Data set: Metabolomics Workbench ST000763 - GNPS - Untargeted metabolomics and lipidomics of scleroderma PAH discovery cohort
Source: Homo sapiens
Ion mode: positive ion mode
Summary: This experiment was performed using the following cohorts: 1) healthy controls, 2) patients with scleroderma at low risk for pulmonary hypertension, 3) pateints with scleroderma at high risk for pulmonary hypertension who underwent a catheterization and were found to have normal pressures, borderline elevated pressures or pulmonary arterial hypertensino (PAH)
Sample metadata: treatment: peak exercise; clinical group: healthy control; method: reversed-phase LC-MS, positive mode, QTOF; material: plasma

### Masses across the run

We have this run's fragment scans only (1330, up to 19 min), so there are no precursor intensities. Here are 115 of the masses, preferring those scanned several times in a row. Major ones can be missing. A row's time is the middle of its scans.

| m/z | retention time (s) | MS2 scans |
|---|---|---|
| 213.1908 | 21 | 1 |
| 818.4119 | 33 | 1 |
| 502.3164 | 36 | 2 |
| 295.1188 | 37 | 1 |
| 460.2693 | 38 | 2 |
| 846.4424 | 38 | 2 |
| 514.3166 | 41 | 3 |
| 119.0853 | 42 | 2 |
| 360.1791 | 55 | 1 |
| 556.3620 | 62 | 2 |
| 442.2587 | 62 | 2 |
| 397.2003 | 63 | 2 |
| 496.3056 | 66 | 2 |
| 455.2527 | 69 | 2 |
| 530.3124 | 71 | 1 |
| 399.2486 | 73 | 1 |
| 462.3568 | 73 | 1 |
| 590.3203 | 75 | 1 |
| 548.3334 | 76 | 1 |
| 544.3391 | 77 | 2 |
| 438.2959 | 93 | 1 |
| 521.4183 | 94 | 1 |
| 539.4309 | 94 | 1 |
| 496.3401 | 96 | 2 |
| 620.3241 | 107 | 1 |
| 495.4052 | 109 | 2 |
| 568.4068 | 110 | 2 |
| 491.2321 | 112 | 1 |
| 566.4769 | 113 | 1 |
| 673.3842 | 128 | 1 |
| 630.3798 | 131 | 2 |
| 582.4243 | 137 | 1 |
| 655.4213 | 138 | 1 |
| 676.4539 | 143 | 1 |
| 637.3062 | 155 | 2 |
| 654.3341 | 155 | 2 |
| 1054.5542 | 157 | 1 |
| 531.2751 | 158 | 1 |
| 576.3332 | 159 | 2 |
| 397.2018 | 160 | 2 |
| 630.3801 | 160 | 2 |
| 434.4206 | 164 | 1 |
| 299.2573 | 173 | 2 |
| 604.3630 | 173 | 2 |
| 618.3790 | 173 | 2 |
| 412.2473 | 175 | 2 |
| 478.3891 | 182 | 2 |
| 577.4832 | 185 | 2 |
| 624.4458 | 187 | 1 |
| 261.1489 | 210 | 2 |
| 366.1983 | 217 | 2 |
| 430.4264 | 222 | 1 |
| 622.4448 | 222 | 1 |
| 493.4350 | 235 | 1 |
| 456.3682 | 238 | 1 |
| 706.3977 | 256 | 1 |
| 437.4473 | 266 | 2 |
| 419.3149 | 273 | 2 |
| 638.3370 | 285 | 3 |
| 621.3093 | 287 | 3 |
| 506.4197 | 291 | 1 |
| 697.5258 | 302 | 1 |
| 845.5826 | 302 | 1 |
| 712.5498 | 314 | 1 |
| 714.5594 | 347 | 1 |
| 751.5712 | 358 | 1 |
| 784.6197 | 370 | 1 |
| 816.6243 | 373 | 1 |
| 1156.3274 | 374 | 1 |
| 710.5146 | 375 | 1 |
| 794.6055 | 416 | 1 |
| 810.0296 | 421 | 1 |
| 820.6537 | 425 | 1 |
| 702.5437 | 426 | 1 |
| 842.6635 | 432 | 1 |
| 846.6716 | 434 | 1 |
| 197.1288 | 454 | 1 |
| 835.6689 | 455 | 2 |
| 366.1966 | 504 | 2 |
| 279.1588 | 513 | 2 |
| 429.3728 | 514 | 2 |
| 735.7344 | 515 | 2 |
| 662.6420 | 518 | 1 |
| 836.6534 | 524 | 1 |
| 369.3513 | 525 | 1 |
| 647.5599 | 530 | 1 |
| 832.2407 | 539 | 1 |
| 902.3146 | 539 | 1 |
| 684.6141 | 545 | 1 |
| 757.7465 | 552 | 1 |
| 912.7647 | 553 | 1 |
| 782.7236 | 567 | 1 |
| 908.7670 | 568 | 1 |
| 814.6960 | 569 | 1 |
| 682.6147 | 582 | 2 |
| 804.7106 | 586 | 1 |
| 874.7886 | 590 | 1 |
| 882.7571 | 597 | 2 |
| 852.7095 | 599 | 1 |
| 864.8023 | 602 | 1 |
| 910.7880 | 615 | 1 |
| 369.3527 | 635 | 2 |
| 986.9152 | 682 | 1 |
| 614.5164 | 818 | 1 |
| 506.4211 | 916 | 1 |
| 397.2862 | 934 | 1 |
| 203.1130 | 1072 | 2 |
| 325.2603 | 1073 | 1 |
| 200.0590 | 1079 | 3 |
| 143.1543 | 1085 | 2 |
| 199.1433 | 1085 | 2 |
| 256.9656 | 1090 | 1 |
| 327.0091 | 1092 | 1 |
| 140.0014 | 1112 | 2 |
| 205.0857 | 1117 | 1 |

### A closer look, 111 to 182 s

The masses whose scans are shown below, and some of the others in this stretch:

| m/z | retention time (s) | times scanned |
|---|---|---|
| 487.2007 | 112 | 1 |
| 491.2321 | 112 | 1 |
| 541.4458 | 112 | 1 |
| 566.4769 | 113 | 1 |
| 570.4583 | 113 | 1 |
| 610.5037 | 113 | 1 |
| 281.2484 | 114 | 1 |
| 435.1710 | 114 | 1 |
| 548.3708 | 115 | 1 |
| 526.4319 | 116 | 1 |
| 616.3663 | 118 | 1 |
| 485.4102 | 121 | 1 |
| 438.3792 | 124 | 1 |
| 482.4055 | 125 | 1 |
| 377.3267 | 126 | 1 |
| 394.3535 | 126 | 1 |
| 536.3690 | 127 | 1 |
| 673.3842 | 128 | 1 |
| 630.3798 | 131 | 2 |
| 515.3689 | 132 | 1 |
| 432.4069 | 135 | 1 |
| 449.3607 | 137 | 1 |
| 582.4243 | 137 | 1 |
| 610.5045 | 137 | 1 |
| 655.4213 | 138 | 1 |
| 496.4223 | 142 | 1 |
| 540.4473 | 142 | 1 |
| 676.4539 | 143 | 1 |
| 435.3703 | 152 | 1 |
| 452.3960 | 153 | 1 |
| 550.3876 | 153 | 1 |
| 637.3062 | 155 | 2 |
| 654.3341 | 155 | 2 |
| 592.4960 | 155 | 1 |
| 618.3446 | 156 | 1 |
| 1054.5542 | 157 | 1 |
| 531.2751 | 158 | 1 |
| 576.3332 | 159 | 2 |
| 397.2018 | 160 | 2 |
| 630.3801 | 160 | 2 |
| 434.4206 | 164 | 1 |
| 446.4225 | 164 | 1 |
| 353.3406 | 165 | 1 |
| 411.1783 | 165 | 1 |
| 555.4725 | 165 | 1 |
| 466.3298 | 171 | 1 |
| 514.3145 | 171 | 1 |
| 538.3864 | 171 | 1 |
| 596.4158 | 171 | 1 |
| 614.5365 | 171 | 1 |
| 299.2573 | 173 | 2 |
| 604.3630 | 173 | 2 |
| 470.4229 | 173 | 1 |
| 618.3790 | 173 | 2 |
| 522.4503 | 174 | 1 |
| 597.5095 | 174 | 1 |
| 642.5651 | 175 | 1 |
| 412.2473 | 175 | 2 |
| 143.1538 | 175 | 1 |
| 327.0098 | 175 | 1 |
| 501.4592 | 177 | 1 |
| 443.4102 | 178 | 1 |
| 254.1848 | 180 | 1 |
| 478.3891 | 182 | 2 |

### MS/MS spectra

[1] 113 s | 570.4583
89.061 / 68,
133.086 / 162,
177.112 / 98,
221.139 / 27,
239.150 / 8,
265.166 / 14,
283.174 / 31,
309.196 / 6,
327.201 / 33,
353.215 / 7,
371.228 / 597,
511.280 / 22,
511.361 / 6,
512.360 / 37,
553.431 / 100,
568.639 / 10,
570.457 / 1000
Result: C29H64NO9+; most likely C29H60O9 as [M+NH4]+. No structure assigned. Class: Organooxygen compounds.
Chance of each structure for C29H60O9 [M+NH4]+:
  CCCCCCCCCCCC(C)OCCOCCOCCOCCOCCOCCOCCOCCO 0.23
  CCCCCCCCCCCCCOCCOCCOCCOCCOCCOCCOCCOCCO 0.06
  CCCCCCC(CCCCCC)OCCOCCOCCOCCOCCOCCOCCOCCO (in silico) 0.03
  not listed 0.68
Annotated peaks:
  89.061 C4H9O2+
  133.086 C6H13O3+
  177.112 C8H17O4+
  221.139 C10H21O5+
  283.174 C12H27O7+
  327.201 C14H31O8+
  371.228 C16H35O9+
  553.431 C29H61O9+
  570.457 C29H64NO9+ (precursor)

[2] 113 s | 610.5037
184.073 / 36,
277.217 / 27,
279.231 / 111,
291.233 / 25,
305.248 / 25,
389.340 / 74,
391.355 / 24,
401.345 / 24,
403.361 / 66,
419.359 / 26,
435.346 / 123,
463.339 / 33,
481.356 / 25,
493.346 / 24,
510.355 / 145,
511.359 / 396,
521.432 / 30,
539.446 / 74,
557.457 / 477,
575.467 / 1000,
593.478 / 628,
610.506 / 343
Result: C36H68NO6+; most likely C36H64O6 as [M+NH4]+. No structure assigned.
Annotated peaks:
  279.231 C18H31O2+
  389.340 C26H45O2+
  435.346 C27H47O4+
  539.446 C36H59O3+
  557.457 C36H61O4+
  575.467 C36H63O5+
  593.478 C36H65O6+
  610.506 C36H68NO6+ (precursor)

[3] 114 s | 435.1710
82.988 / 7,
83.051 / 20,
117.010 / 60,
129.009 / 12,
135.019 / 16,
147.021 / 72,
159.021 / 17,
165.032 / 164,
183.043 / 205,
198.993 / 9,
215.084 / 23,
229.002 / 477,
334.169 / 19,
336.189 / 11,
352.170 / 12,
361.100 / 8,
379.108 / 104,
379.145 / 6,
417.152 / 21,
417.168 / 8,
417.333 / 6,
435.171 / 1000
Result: C19H33O7P2+; most likely C19H32O7P2 as [M+H]+. No structure assigned. Class: Benzene and substituted derivatives.
Chance of each structure for C19H32O7P2 [M+H]+:
  CC(C)(C)c1ccc(OP2OCC(CO)(COP(O)O)CO2)c(C(C)(C)C)c1 (in silico) 0.20
  not listed 0.80
Annotated peaks:
  147.021 C5H8O3P+
  165.032 C5H10O4P+
  215.084 C10H16O3P+
  229.002 C5H11O6P2+
  379.108 C15H25O7P2+
  435.171 C19H33O7P2+ (precursor)

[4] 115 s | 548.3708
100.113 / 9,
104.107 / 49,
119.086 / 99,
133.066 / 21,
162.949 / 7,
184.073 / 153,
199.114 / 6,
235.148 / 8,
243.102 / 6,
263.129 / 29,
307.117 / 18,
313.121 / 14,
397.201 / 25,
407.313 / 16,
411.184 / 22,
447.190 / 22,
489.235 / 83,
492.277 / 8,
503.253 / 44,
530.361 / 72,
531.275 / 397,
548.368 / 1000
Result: Fragments are those of a lysophosphatidylcholine. Mass fits LPC 20:2, C28H54NO7P, as [M+H]+.
Annotated peaks:
  104.107 C5H14NO+
  119.086 C9H11+
  133.066 C9H9O+
  184.073 C5H15NO4P+
  263.129 C15H19O4+
  530.361 C28H53NO6P+
  548.368 C28H55NO7P+ (precursor)

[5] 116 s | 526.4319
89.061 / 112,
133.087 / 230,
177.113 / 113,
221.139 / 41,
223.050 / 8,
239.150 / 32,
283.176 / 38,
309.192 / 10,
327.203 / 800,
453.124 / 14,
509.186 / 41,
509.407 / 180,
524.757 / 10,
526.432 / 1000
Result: C27H60NO8+; most likely C27H56O8 as [M+NH4]+. No structure assigned. Class: Organooxygen compounds.
Annotated peaks:
  239.150 C10H23O6+
  283.176 C12H27O7+
  327.203 C14H31O8+
  509.407 C27H57O8+
  526.432 C27H60NO8+ (precursor)

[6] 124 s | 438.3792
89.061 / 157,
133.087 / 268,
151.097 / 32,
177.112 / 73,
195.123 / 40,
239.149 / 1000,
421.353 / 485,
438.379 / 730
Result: C23H52NO6+; most likely C23H48O6 as [M+NH4]+. No structure assigned. Class: Organooxygen compounds.
Chance of each structure for C23H48O6 [M+NH4]+:
  2-[2-[2-[2-(2-tridecoxyethoxy)ethoxy]ethoxy]ethoxy]ethanol, CCCCCCCCCCCCCOCCOCCOCCOCCOCCO 0.20
  CCCCCCCCCCCC(C)OCCOCCOCCOCCOCCO (in silico) 0.08
  CC(C)CC(C)CCCC(C)CCOCCOCCOCCOCCOCCO 0.03
  not listed 0.69
Annotated peaks:
  239.149 C10H23O6+
  421.353 C23H49O6+
  438.379 C23H52NO6+ (precursor)

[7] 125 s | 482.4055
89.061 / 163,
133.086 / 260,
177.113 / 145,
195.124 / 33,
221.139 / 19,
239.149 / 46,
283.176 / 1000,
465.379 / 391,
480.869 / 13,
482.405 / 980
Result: C25H56NO7+; most likely C25H52O7 as [M+NH4]+. No structure assigned.
Chance of each structure for C25H52O7 [M+NH4]+:
  CCCCCCCCCCCCCOCCOCCOCCOCCOCCOCCO 0.22
  CCCCCCCCCCCC(C)OCCOCCOCCOCCOCCOCCO (in silico) 0.10
  not listed 0.68
Annotated peaks:
  239.149 C10H23O6+
  283.176 C12H27O7+
  465.379 C25H53O7+
  482.405 C25H56NO7+ (precursor)

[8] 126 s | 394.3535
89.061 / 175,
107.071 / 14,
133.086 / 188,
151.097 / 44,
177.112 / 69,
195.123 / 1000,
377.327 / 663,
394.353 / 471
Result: C21H48NO5+; most likely C21H44O5 as [M+NH4]+. No structure assigned. Class: Organooxygen compounds.
Chance of each structure for C21H44O5 [M+NH4]+:
  2-[2-[2-(2-tridecoxyethoxy)ethoxy]ethoxy]ethanol, CCCCCCCCCCCCCOCCOCCOCCOCCO 0.26
  2-[2-[2-[2-(11-methyldodecoxy)ethoxy]ethoxy]ethoxy]ethanol, CC(C)CCCCCCCCCCOCCOCCOCCOCCO 0.03
  not listed 0.71
Annotated peaks:
  151.097 C6H15O4+
  195.123 C8H19O5+
  377.327 C21H45O5+
  394.353 C21H48NO5+ (precursor)

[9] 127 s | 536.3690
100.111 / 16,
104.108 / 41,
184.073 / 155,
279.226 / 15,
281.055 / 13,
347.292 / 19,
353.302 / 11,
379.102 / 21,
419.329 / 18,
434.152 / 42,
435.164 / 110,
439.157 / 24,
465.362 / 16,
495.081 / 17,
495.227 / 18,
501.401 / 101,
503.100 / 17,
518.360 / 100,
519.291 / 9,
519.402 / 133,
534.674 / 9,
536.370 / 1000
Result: Fragments are those of a lysophosphatidylcholine. Mass fits LPC 19:1, C27H54NO7P, as [M+H]+.
Annotated peaks:
  100.111 C6H14N+
  184.073 C5H15NO4P+
  419.329 C23H48O4P+
  518.360 C27H53NO6P+
  536.370 C27H55NO7P+ (precursor)

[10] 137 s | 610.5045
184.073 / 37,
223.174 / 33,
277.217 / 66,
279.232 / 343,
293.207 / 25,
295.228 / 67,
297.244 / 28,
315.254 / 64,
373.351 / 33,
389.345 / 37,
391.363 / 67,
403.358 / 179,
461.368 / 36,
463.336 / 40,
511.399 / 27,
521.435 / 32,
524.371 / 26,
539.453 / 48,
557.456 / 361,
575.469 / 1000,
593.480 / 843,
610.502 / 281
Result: C36H68NO6+; most likely C36H64O6 as [M+NH4]+. No structure assigned.
Annotated peaks:
  277.217 C18H29O2+
  279.232 C18H31O2+
  295.228 C18H31O3+
  315.254 C18H35O4+
  403.358 C27H47O2+
  557.456 C36H61O4+
  575.469 C36H63O5+
  593.480 C36H65O6+
  610.502 C36H68NO6+ (precursor)

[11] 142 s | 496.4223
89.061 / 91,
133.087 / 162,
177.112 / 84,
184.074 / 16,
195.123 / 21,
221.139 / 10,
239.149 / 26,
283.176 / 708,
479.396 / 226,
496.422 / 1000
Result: C26H58NO7+; most likely C26H54O7 as [M+NH4]+. No structure assigned. Class: Organooxygen compounds.
Annotated peaks:
  283.176 C12H27O7+
  479.396 C26H55O7+
  496.422 C26H58NO7+ (precursor)

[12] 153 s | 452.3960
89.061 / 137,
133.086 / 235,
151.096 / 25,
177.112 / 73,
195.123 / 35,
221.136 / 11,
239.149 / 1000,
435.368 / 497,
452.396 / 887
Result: C24H54NO6+; most likely C24H50O6 as [M+NH4]+. No structure assigned.
Chance of each structure for C24H50O6 [M+NH4]+:
  CCCCCCCCCCCCCCOCCOCCOCCOCCOCCO 0.43
  CCCCCCCCCCCCC(C)OCCOCCOCCOCCOCCO (in silico) 0.05
  not listed 0.52
Annotated peaks:
  239.149 C10H23O6+
  435.368 C24H51O6+
  452.396 C24H54NO6+ (precursor)

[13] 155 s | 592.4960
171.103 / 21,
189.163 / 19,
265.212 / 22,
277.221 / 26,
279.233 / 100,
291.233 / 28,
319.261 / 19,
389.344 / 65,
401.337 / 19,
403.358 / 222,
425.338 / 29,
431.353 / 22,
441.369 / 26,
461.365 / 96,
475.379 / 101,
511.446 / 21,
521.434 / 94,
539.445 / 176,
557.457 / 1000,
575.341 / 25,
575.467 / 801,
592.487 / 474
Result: C36H66NO5+; most likely C36H62O5 as [M+NH4]+. No structure assigned.
Annotated peaks:
  279.233 C18H31O2+
  389.344 C26H45O2+
  403.358 C27H47O2+
  461.365 C29H49O4+
  475.379 C30H51O4+
  521.434 C36H57O2+
  539.445 C36H59O3+
  557.457 C36H61O4+
  575.467 C36H63O5+
  592.487 C36H66NO5+ (precursor)

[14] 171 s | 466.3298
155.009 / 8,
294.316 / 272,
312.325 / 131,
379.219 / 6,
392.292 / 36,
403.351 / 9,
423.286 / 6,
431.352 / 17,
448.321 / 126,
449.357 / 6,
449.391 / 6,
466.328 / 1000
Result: C23H49NO6P+; most likely C23H48NO6P as [M+H]+. No structure assigned. Class: Glycerophospholipids.
Annotated peaks:
  294.316 C20H40N+
  312.325 C20H42NO+
  392.292 C20H43NO4P+
  448.321 C23H47NO5P+
  466.328 C23H49NO6P+ (precursor)

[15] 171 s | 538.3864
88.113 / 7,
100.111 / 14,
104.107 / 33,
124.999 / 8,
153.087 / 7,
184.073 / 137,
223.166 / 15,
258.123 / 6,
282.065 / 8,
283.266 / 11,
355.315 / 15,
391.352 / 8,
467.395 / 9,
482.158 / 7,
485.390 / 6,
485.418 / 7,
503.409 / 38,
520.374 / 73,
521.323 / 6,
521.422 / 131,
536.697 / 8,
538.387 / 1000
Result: Level 3: LPC 19:0 | C27H56NO7P | [M+H]+.
Annotated peaks:
  88.113 C5H14N+
  104.107 C5H14NO+
  184.073 C5H15NO4P+
  520.374 C27H55NO6P+
  538.387 C27H57NO7P+ (precursor)

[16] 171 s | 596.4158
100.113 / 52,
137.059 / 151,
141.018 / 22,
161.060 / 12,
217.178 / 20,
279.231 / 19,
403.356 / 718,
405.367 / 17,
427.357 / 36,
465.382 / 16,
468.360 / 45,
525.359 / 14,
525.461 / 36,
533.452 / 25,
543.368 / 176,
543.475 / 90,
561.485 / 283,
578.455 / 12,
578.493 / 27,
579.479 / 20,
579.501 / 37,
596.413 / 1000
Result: C33H58NO8+; most likely C33H54O8 as [M+NH4]+. No structure assigned.
Annotated peaks:
  137.059 C8H9O2+
  403.356 C27H47O2+
  427.357 C29H47O2+
  543.368 C33H51O6+
  596.413 C33H58NO8+ (precursor)

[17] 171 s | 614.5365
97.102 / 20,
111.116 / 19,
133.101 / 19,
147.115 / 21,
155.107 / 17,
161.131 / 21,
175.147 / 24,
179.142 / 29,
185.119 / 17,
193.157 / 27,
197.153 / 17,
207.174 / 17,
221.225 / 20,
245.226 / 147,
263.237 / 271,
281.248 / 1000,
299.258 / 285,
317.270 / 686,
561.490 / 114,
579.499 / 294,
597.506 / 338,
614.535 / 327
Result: C36H72NO6+; most likely C36H68O6 as [M+NH4]+. No structure assigned.
Annotated peaks:
  245.226 C18H29+
  263.237 C18H31O+
  281.248 C18H33O2+
  299.258 C18H35O3+
  317.270 C18H37O4+
  561.490 C36H65O4+
  579.499 C36H67O5+
  597.506 C36H69O6+
  614.535 C36H72NO6+ (precursor)

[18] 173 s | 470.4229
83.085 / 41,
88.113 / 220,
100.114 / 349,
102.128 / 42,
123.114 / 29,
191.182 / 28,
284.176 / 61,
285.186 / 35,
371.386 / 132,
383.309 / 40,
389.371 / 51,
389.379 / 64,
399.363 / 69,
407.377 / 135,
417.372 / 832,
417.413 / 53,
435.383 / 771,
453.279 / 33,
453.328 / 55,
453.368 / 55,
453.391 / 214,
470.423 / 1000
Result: Composition C28H56NO4+; not identified further. Class: Fatty Acyls.
Annotated peaks:
  83.085 C6H11+
  389.379 C27H49O+
  399.363 C28H47O+
  417.372 C28H49O2+
  435.383 C28H51O3+
  470.423 C28H56NO4+ (precursor)

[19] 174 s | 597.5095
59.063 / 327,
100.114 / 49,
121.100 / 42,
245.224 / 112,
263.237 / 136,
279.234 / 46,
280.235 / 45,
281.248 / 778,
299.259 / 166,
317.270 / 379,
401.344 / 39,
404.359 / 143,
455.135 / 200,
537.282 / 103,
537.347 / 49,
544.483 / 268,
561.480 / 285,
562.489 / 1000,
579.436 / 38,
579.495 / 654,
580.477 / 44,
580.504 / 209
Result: Comes out with scan 17, and the two masses fit one molecule, C36H68O6, as [M+NH4]+ there and [M+H]+ here. So this ion is probably C36H69O6+.

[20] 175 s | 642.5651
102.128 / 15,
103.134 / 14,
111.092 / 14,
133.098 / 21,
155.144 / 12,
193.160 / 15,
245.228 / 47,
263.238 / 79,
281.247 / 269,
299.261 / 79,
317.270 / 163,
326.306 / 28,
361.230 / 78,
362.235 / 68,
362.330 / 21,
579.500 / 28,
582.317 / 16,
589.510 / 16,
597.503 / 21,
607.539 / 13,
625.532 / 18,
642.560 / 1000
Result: Formula candidates: C38H76NO6+, score 0.40. Fragments with one fitting formula: 111.092 C6H11N2+, 102.128 C6H16N+.

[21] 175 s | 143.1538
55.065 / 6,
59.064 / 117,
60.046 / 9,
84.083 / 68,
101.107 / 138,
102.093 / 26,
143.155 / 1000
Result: C8H19N2+; most likely C8H18N2 as [M+H]+. No structure assigned.

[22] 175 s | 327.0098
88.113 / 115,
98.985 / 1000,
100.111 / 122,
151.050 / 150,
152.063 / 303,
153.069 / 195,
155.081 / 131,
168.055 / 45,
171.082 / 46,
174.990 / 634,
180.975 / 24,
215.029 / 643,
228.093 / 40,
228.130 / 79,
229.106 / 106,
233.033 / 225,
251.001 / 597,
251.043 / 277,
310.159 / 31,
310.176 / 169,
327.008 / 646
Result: Best ion formula, uncertain: C9H19Cl3O4P+. A better scan would help confirm this.

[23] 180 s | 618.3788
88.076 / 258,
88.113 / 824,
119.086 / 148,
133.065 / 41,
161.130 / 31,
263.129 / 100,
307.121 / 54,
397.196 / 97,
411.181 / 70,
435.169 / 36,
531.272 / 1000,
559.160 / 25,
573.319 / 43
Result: Formula candidates: C38H52NO6+, score 0.30. Fragments with one fitting formula: 119.086 C9H11+, 88.113 C5H14N+, 88.076 C4H10NO+.

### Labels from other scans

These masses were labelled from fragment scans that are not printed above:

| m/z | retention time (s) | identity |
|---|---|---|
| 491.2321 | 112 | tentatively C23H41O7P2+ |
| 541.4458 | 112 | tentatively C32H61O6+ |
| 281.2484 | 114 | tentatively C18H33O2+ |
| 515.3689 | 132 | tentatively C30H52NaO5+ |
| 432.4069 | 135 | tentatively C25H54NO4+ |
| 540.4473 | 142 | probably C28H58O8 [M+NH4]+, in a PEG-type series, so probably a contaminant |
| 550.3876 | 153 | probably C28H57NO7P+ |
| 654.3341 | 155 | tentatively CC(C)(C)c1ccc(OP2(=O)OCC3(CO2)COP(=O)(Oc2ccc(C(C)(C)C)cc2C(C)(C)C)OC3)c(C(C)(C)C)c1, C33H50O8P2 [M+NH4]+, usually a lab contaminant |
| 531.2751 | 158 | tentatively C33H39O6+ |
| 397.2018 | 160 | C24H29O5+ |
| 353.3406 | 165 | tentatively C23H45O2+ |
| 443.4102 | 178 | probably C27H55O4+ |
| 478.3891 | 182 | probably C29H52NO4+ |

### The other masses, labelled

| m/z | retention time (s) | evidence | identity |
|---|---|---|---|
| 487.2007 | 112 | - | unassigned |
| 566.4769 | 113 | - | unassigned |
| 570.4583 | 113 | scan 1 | probably C29H60O9 [M+NH4]+, in a PEG-type series, so probably a contaminant |
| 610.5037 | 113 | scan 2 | probably C36H64O6 [M+NH4]+ |
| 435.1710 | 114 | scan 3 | probably C19H32O7P2 [M+H]+ |
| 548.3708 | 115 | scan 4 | LPC 20:2, C28H54NO7P [M+H]+ |
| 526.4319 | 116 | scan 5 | probably C27H56O8 [M+NH4]+, in a PEG-type series, so probably a contaminant |
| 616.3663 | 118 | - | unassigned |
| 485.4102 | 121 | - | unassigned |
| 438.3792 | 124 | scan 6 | probably C23H48O6 [M+NH4]+, in a PEG-type series, so probably a contaminant |
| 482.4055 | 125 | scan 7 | probably C25H52O7 [M+NH4]+, in a PEG-type series, so probably a contaminant |
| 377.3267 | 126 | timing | probably [M+H]+ of the molecule that gives 394.3535 (C21H44O5), in a PEG-type series, so probably a contaminant |
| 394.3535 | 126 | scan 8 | probably C21H44O5 [M+NH4]+, in a PEG-type series, so probably a contaminant |
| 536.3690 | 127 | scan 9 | LPC 19:1, C27H54NO7P [M+H]+ |
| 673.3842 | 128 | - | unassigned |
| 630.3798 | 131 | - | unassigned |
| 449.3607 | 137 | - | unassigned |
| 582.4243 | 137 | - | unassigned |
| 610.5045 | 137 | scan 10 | probably C36H64O6 [M+NH4]+ |
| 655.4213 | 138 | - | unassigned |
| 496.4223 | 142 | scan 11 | probably C26H54O7 [M+NH4]+, in a PEG-type series, so probably a contaminant |
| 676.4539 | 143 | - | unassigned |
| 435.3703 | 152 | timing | probably [M+H]+ of the molecule that gives 452.3960 (C24H50O6), in a PEG-type series, so probably a contaminant |
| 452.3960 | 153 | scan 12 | probably C24H50O6 [M+NH4]+, in a PEG-type series, so probably a contaminant |
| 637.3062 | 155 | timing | probably [M+H]+ of the molecule that gives 654.3341 (C33H50O8P2), usually a lab contaminant |
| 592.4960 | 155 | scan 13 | probably C36H62O5 [M+NH4]+ |
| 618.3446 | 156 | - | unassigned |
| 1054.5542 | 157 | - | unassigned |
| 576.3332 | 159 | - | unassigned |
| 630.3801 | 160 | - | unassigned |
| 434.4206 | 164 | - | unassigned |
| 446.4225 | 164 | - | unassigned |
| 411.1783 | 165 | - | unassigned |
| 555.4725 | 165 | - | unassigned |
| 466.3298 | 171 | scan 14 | probably C23H48NO6P [M+H]+ |
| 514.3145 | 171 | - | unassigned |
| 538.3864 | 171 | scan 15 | LPC 19:0, C27H56NO7P [M+H]+ |
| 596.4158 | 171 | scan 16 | probably C33H54O8 [M+NH4]+ |
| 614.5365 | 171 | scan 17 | probably C36H68O6 [M+NH4]+ |
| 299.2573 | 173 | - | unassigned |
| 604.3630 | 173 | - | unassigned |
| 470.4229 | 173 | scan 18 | C28H56NO4+ |
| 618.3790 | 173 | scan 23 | unassigned |
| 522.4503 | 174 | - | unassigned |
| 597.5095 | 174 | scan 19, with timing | probably [M+H]+ of the molecule that gives 614.5365 (C36H68O6) |
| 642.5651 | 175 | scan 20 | unassigned |
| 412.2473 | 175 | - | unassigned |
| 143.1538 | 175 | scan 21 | probably C8H18N2 [M+H]+ |
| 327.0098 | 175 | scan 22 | tentatively C9H19Cl3O4P+ |
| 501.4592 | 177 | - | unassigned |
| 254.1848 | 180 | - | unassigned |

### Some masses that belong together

- At 126 s, 2 masses probably come from one molecule, C21H44O5, in a PEG-type series, so probably a contaminant: 394.3535 [M+NH4]+ and 377.3267 [M+H]+.
- At 153 s, 2 masses probably come from one molecule, C24H50O6, in a PEG-type series, so probably a contaminant: 452.3960 [M+NH4]+ and 435.3703 [M+H]+.
- At 155 s, 2 masses probably come from one molecule, tentatively CC(C)(C)c1ccc(OP2(=O)OCC3(CO2)COP(=O)(Oc2ccc(C(C)(C)C)cc2C(C)(C)C)OC3)c(C(C)(C)C)c1 (C33H50O8P2), usually a lab contaminant: 654.3341 [M+NH4]+ and 637.3062 [M+H]+.
- At 171 s, 2 masses probably come from one molecule, C36H68O6: 614.5365 [M+NH4]+ and 597.5095 [M+H]+.